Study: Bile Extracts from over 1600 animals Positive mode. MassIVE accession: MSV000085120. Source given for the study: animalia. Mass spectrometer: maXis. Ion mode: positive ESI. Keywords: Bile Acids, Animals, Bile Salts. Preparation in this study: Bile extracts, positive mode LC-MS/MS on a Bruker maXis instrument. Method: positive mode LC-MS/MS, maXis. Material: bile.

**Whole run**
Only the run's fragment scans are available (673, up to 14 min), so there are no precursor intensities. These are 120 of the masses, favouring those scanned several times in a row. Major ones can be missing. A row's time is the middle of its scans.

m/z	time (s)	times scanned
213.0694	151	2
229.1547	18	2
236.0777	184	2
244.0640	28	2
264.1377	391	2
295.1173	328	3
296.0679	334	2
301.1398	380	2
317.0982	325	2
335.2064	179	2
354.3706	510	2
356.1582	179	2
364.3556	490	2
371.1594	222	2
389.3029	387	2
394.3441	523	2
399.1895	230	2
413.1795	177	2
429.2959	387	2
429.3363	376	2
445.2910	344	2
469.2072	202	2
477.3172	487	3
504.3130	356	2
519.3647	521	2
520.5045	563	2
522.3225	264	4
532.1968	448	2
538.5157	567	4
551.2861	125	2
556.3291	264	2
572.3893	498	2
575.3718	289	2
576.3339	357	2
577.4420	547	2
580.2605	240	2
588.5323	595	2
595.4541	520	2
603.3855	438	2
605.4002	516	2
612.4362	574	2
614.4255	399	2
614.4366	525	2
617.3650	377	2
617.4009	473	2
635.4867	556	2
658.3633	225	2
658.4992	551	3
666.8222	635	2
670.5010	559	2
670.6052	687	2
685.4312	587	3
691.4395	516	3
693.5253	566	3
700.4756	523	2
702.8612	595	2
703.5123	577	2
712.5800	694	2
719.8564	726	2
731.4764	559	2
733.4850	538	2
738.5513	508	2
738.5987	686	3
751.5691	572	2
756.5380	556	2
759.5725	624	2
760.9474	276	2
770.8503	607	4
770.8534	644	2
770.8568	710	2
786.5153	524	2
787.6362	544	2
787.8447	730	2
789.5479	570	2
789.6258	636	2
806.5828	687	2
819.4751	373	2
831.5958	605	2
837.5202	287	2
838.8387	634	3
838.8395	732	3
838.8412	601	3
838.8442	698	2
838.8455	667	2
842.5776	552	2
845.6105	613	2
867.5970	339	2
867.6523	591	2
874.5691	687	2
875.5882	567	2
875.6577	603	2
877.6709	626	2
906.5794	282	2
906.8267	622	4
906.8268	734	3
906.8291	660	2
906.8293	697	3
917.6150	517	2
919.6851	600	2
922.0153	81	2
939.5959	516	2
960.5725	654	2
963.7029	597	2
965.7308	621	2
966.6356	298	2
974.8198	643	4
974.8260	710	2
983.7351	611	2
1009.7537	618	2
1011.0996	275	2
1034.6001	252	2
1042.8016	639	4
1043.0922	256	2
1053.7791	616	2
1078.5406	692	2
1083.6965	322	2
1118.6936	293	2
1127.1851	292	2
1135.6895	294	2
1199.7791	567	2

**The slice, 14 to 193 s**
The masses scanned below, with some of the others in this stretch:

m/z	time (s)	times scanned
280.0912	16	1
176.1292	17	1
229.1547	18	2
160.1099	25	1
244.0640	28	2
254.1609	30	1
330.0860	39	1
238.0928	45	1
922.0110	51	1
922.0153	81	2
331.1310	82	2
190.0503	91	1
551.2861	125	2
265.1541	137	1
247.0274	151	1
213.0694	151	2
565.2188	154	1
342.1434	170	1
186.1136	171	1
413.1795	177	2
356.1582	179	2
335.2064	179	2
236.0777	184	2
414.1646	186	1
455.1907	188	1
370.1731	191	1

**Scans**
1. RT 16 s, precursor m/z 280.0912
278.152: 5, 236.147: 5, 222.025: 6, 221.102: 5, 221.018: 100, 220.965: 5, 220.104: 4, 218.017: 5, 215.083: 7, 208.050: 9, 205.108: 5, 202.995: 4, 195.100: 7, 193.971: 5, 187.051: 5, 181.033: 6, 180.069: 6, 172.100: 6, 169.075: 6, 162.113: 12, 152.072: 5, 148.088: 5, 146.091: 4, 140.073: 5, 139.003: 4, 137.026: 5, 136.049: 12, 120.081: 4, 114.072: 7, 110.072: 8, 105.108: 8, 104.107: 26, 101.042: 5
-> Tentatively Glycero-3-phosphocholine, C[N+](C)(C)CCOP(=O)([O-])OCC(O)CO (C8H20NO6P, [M+Na]+). Estimated probability 0.58.
Assigned peaks: 221.018 = C5H11NaO6P+ (C3H9N lost); 162.113 = C7H16NO3+ (CH4NaO3P lost); 152.072 = C8H10NO2+; 120.081 = C8H10N+; 104.107 = C5H14NO+ (C3H6NaO5P lost)
Possible structures for C8H20NO6P [M+Na]+ (probability): Glycero-3-phosphocholine, C[N+](C)(C)CCOP(=O)([O-])OCC(O)CO, p=58%; beta-glycerylphosphocholine, C[N+](C)(C)CCOP(=O)([O-])OC(CO)CO, p=16%; something else, p=26%

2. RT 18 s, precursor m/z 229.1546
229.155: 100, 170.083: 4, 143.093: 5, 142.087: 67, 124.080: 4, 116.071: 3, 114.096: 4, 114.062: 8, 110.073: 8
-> Tentatively Tmap, CC(C(=O)N1CCCC1C(=O)[O-])[N+](C)(C)C (C11H21N2O3, [M]+). This scan alone may not settle the call. Estimated probability 0.63.
Assigned peaks: 229.155 = C11H21N2O3+ precursor; 170.083 = C8H12NO3+ (C3H9N lost); 142.087 = C7H12NO2+ (C4H9NO lost); 116.071 = C5H10NO2+ (C6H11NO lost)
Possible structures for C11H20N2O3 [M]+ (probability): Tmap, CC(C(=O)N1CCCC1C(=O)[O-])[N+](C)(C)C, p=63%; something else, p=37%

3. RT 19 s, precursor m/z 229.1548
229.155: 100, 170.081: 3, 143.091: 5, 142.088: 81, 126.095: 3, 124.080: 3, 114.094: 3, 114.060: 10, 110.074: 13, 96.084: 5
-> Tentatively Tmap, CC(C(=O)N1CCCC1C(=O)[O-])[N+](C)(C)C (C11H21N2O3, [M]+). Estimated probability 0.68.
Assigned peaks: 229.155 = C11H21N2O3+ precursor; 142.088 = C7H12NO2+ (C4H9NO lost)
Possible structures (probability): Tmap, CC(C(=O)N1CCCC1C(=O)[O-])[N+](C)(C)C as [M]+, p=68%; C[N+](C)(C)CCC(=O)N1CCCC1C(=O)O as [M]+ (in silico), p=3%; something else, p=29%

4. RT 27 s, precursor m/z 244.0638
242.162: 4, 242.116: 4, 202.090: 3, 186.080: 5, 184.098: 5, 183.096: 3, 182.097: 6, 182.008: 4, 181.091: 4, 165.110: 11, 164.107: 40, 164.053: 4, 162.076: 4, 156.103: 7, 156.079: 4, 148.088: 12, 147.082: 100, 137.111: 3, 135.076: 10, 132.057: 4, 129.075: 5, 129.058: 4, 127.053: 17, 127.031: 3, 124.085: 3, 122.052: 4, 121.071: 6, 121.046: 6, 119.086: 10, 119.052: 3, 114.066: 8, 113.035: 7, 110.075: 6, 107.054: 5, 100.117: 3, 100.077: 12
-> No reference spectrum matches. Ranked ion formulas (unconfirmed): C10H14NO4S+, score 0.56. If right, neutral C10H13NO4S, [M+H]+. If C10H14NO4S+: assigned product ions: 184.098 C9H14NO3+, 164.107 C10H14NO+, 164.053 C9H10NS+, 156.103 C8H14NO2+, 147.082 C10H11O+, 129.075 C7H13S+, 127.053 C10H7+, 119.086 C9H11+, 107.054 C4H11OS+, 100.077 C5H10NO+. Precursor loses SO3 to 164.107.

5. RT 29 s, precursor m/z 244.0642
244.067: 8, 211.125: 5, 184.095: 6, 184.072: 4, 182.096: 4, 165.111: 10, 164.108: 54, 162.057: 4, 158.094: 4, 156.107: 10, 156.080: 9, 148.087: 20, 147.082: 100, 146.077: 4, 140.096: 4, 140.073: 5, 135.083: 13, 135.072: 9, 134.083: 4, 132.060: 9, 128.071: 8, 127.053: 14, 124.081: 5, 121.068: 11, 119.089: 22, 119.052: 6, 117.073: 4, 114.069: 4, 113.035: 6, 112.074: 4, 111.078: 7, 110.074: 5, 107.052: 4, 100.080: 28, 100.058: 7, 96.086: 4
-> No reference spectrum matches. Ranked ion formulas (unconfirmed): C10H14NO4S+, score 0.37. Precursor loses SO3 to 164.108.

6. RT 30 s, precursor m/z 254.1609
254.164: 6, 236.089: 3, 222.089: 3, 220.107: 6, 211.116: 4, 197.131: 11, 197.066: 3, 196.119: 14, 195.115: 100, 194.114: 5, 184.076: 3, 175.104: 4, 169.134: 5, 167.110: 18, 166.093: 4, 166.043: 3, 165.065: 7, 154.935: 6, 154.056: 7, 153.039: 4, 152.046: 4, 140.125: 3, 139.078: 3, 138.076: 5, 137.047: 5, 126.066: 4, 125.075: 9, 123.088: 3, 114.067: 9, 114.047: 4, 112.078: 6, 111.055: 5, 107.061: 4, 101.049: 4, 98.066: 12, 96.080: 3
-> [M+H]+ of C11H19N5O2; a weak lead is Verpacamide A, NC(N)=NCCCC1NC(=O)C2CCCN2C1=O or something close to it. This scan alone may not settle the call. Estimated probability 0.57.
Assigned peaks: 254.164 = C11H20N5O2+ precursor; 197.131 = C10H17N2O2+ (CH3N3 lost); 195.115 = C10H15N2O2+ (CH5N3 lost); 169.134 = C9H17N2O+ (C2H3N3O lost); 138.076 = C5H8N5+ (C6H12O2 lost); 111.055 = C5H7N2O+ (C6H13N3O lost)

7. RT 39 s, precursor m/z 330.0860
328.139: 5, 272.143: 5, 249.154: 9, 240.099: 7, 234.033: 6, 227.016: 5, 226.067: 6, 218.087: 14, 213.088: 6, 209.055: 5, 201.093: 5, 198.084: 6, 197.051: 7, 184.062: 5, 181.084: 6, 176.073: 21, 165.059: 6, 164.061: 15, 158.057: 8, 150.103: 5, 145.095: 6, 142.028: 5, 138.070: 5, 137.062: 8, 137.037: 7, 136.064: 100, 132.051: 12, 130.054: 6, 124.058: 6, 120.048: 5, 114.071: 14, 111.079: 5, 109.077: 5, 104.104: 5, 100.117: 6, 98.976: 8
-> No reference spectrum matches. Formula: undetermined.

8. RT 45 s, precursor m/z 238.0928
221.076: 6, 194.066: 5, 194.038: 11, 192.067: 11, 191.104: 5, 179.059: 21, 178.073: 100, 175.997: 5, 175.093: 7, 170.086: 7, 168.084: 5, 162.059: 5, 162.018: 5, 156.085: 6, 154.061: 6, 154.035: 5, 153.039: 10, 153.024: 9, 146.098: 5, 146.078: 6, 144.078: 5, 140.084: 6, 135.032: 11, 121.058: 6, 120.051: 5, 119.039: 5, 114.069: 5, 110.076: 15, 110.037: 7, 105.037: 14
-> Likely formula C9H11N5O3 ([M+H]+, ion C9H12N5O3+). Estimated probability 0.78.
Assigned peaks: 194.066 = C7H8N5O2+ (C2H4O lost); 178.073 = C7H8N5O+ (C2H4O2 lost); 154.061 = C6H8N3O2+ (C3H4N2O lost)

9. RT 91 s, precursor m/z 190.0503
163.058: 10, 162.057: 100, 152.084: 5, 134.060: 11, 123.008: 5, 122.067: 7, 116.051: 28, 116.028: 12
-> [M+H]+ of C10H7NO3, probably Kynurenic acid, O=C(O)c1cc(=O)c2ccccc2[nH]1. Estimated probability 0.77. Likely class: Quinolines and derivatives.
Assigned peaks: 162.057 = C9H8NO2+ (CO lost); 134.060 = C8H8NO+ (C2O2 lost); 116.051 = C8H6N+ (C2H2O3 lost)
Possible structures for C10H7NO3 [M+H]+ (probability): Kynurenic acid, O=C(O)c1cc(=O)c2ccccc2[nH]1, p=77%; 8-hydroxy-2-quinolinecarboxylic acid, O=C(O)c1ccc2cccc(O)c2n1, p=5%; something else, p=18%

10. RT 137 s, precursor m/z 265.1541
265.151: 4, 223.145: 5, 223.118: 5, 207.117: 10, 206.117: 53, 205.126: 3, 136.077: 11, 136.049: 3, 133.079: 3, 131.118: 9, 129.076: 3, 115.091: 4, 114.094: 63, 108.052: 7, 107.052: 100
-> Ion formula C14H21N2O3+; adduct and structure open. This scan alone may not settle the call. Much of the strong signal is not assigned to this ion.

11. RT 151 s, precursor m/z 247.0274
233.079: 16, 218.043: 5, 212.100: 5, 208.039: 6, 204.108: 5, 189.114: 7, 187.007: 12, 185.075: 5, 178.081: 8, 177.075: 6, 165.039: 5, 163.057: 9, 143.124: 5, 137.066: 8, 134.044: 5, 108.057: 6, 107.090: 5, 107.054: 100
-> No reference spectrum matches. Ranked ion formulas (unconfirmed): C9H11O6S+, score 0.08. Precursor loses C2H4O2 to 187.007.

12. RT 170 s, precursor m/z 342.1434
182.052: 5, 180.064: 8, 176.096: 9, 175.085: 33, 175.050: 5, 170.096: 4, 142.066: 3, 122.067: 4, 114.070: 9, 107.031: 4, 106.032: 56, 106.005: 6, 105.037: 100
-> Ion formula C18H20N3O4+; adduct and structure open. This scan alone may not settle the call. Much of the strong signal is not assigned to this ion.

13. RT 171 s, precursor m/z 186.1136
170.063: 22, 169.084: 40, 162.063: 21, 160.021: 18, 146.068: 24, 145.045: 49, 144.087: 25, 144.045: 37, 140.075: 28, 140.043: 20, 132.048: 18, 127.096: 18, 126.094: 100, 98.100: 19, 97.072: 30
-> Ion formula C9H16NO3+; adduct and structure open. This scan alone may not settle the call. Much of the strong signal is not assigned to this ion.

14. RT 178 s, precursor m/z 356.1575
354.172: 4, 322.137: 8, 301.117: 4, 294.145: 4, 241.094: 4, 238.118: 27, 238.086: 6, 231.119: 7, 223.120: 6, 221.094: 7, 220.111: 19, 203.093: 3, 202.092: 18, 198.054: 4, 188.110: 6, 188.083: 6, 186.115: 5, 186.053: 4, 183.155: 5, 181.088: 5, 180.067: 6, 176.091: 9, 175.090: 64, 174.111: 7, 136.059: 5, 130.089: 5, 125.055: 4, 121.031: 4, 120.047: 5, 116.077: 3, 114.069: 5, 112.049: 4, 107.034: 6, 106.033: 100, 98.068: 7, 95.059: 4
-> Ion formula C19H22N3O4+; adduct and structure open. This scan alone may not settle the call. Much of the strong signal is not assigned to this ion.

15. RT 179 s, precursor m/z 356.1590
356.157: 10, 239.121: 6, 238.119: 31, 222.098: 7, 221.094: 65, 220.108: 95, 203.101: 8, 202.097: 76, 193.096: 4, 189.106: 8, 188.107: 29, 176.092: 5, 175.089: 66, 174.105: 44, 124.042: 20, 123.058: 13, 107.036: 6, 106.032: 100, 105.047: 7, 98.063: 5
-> Likely formula C19H21N3O4 ([M+H]+, ion C19H22N3O4+). Estimated probability 0.94.
Assigned peaks: 238.119 = C11H16N3O3+ (C8H6O lost); 221.094 = C11H13N2O3+ (C8H9NO lost); 220.108 = C11H14N3O2+ (C8H8O2 lost); 202.097 = C11H12N3O+ (C8H10O3 lost); 188.107 = C12H14NO+ (C7H8N2O3 lost)

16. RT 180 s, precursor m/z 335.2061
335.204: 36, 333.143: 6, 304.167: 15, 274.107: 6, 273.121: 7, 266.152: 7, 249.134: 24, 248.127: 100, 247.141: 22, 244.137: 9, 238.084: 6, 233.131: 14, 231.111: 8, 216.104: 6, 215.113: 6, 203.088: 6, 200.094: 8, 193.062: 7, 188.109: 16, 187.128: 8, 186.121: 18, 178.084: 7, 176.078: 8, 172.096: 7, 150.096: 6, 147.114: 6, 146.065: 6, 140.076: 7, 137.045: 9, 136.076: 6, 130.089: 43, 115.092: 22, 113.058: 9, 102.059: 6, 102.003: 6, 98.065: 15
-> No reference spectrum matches. Formula: undetermined. Precursor loses CH5N to 304.167.

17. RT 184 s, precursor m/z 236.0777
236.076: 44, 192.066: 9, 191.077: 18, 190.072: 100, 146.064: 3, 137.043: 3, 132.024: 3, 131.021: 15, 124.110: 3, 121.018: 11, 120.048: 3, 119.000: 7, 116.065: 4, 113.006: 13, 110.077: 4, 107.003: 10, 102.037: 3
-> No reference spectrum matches. Ranked ion formulas (unconfirmed): C9H18NO2S2+, score 0.21. Precursor loses CH2O2 to 190.072.

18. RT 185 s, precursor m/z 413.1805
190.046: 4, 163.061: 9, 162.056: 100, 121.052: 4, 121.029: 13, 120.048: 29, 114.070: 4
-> Best ion formula, uncertain: C21H25N4O5+. Estimated probability 0.52.
Assigned peaks: 162.056 = C9H8NO2+; 121.029 = C7H5O2+

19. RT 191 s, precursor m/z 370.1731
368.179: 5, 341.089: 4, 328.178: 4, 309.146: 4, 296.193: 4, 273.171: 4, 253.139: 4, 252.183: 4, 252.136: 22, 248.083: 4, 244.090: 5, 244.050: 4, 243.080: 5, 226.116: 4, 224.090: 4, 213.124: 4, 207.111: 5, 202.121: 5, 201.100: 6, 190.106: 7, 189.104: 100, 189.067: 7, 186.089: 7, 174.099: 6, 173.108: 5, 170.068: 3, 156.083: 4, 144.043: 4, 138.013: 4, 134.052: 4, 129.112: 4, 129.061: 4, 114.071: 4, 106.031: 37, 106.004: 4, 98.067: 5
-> Likely formula C20H23N3O4 ([M+H]+, ion C20H24N3O4+). This scan alone may not settle the call. Estimated probability 0.82.
Assigned peaks: 243.080 = C18H11O+; 224.090 = C11H14NO4+ (C9H10N2 lost); 207.111 = C11H15N2O2+ (C9H9NO2 lost); 189.104 = C11H13N2O+ (C9H11NO3 lost); 189.067 = C10H9N2O2+ (C10H15NO2 lost); 173.108 = C11H13N2+ (C9H11NO4 lost); 106.031 = C6H4NO+

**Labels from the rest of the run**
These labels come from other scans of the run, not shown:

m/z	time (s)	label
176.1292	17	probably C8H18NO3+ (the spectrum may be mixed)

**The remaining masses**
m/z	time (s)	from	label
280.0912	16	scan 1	tentatively Glycero-3-phosphocholine, C8H20NO6P [M+Na]+
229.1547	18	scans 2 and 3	tentatively Tmap, C11H21N2O3 [M]+
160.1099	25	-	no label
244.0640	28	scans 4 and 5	no label
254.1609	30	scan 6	tentatively Verpacamide A or an isomer, C11H19N5O2 [M+H]+
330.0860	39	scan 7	no label
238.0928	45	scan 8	probably C9H11N5O3 [M+H]+
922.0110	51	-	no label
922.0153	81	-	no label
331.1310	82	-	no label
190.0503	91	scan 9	likely Kynurenic acid, C10H7NO3 [M+H]+
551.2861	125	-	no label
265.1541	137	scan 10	probably C14H21N2O3+ (the spectrum may be mixed)
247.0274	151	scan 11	no label
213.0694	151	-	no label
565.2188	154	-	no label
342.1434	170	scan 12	probably C18H20N3O4+ (the spectrum may be mixed)
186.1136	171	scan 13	probably C9H16NO3+ (the spectrum may be mixed)
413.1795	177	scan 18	tentatively C21H25N4O5+
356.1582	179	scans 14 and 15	probably C19H21N3O4 [M+H]+
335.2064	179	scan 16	no label
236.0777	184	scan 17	no label
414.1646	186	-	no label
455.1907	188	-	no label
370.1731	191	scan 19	probably C20H23N3O4 [M+H]+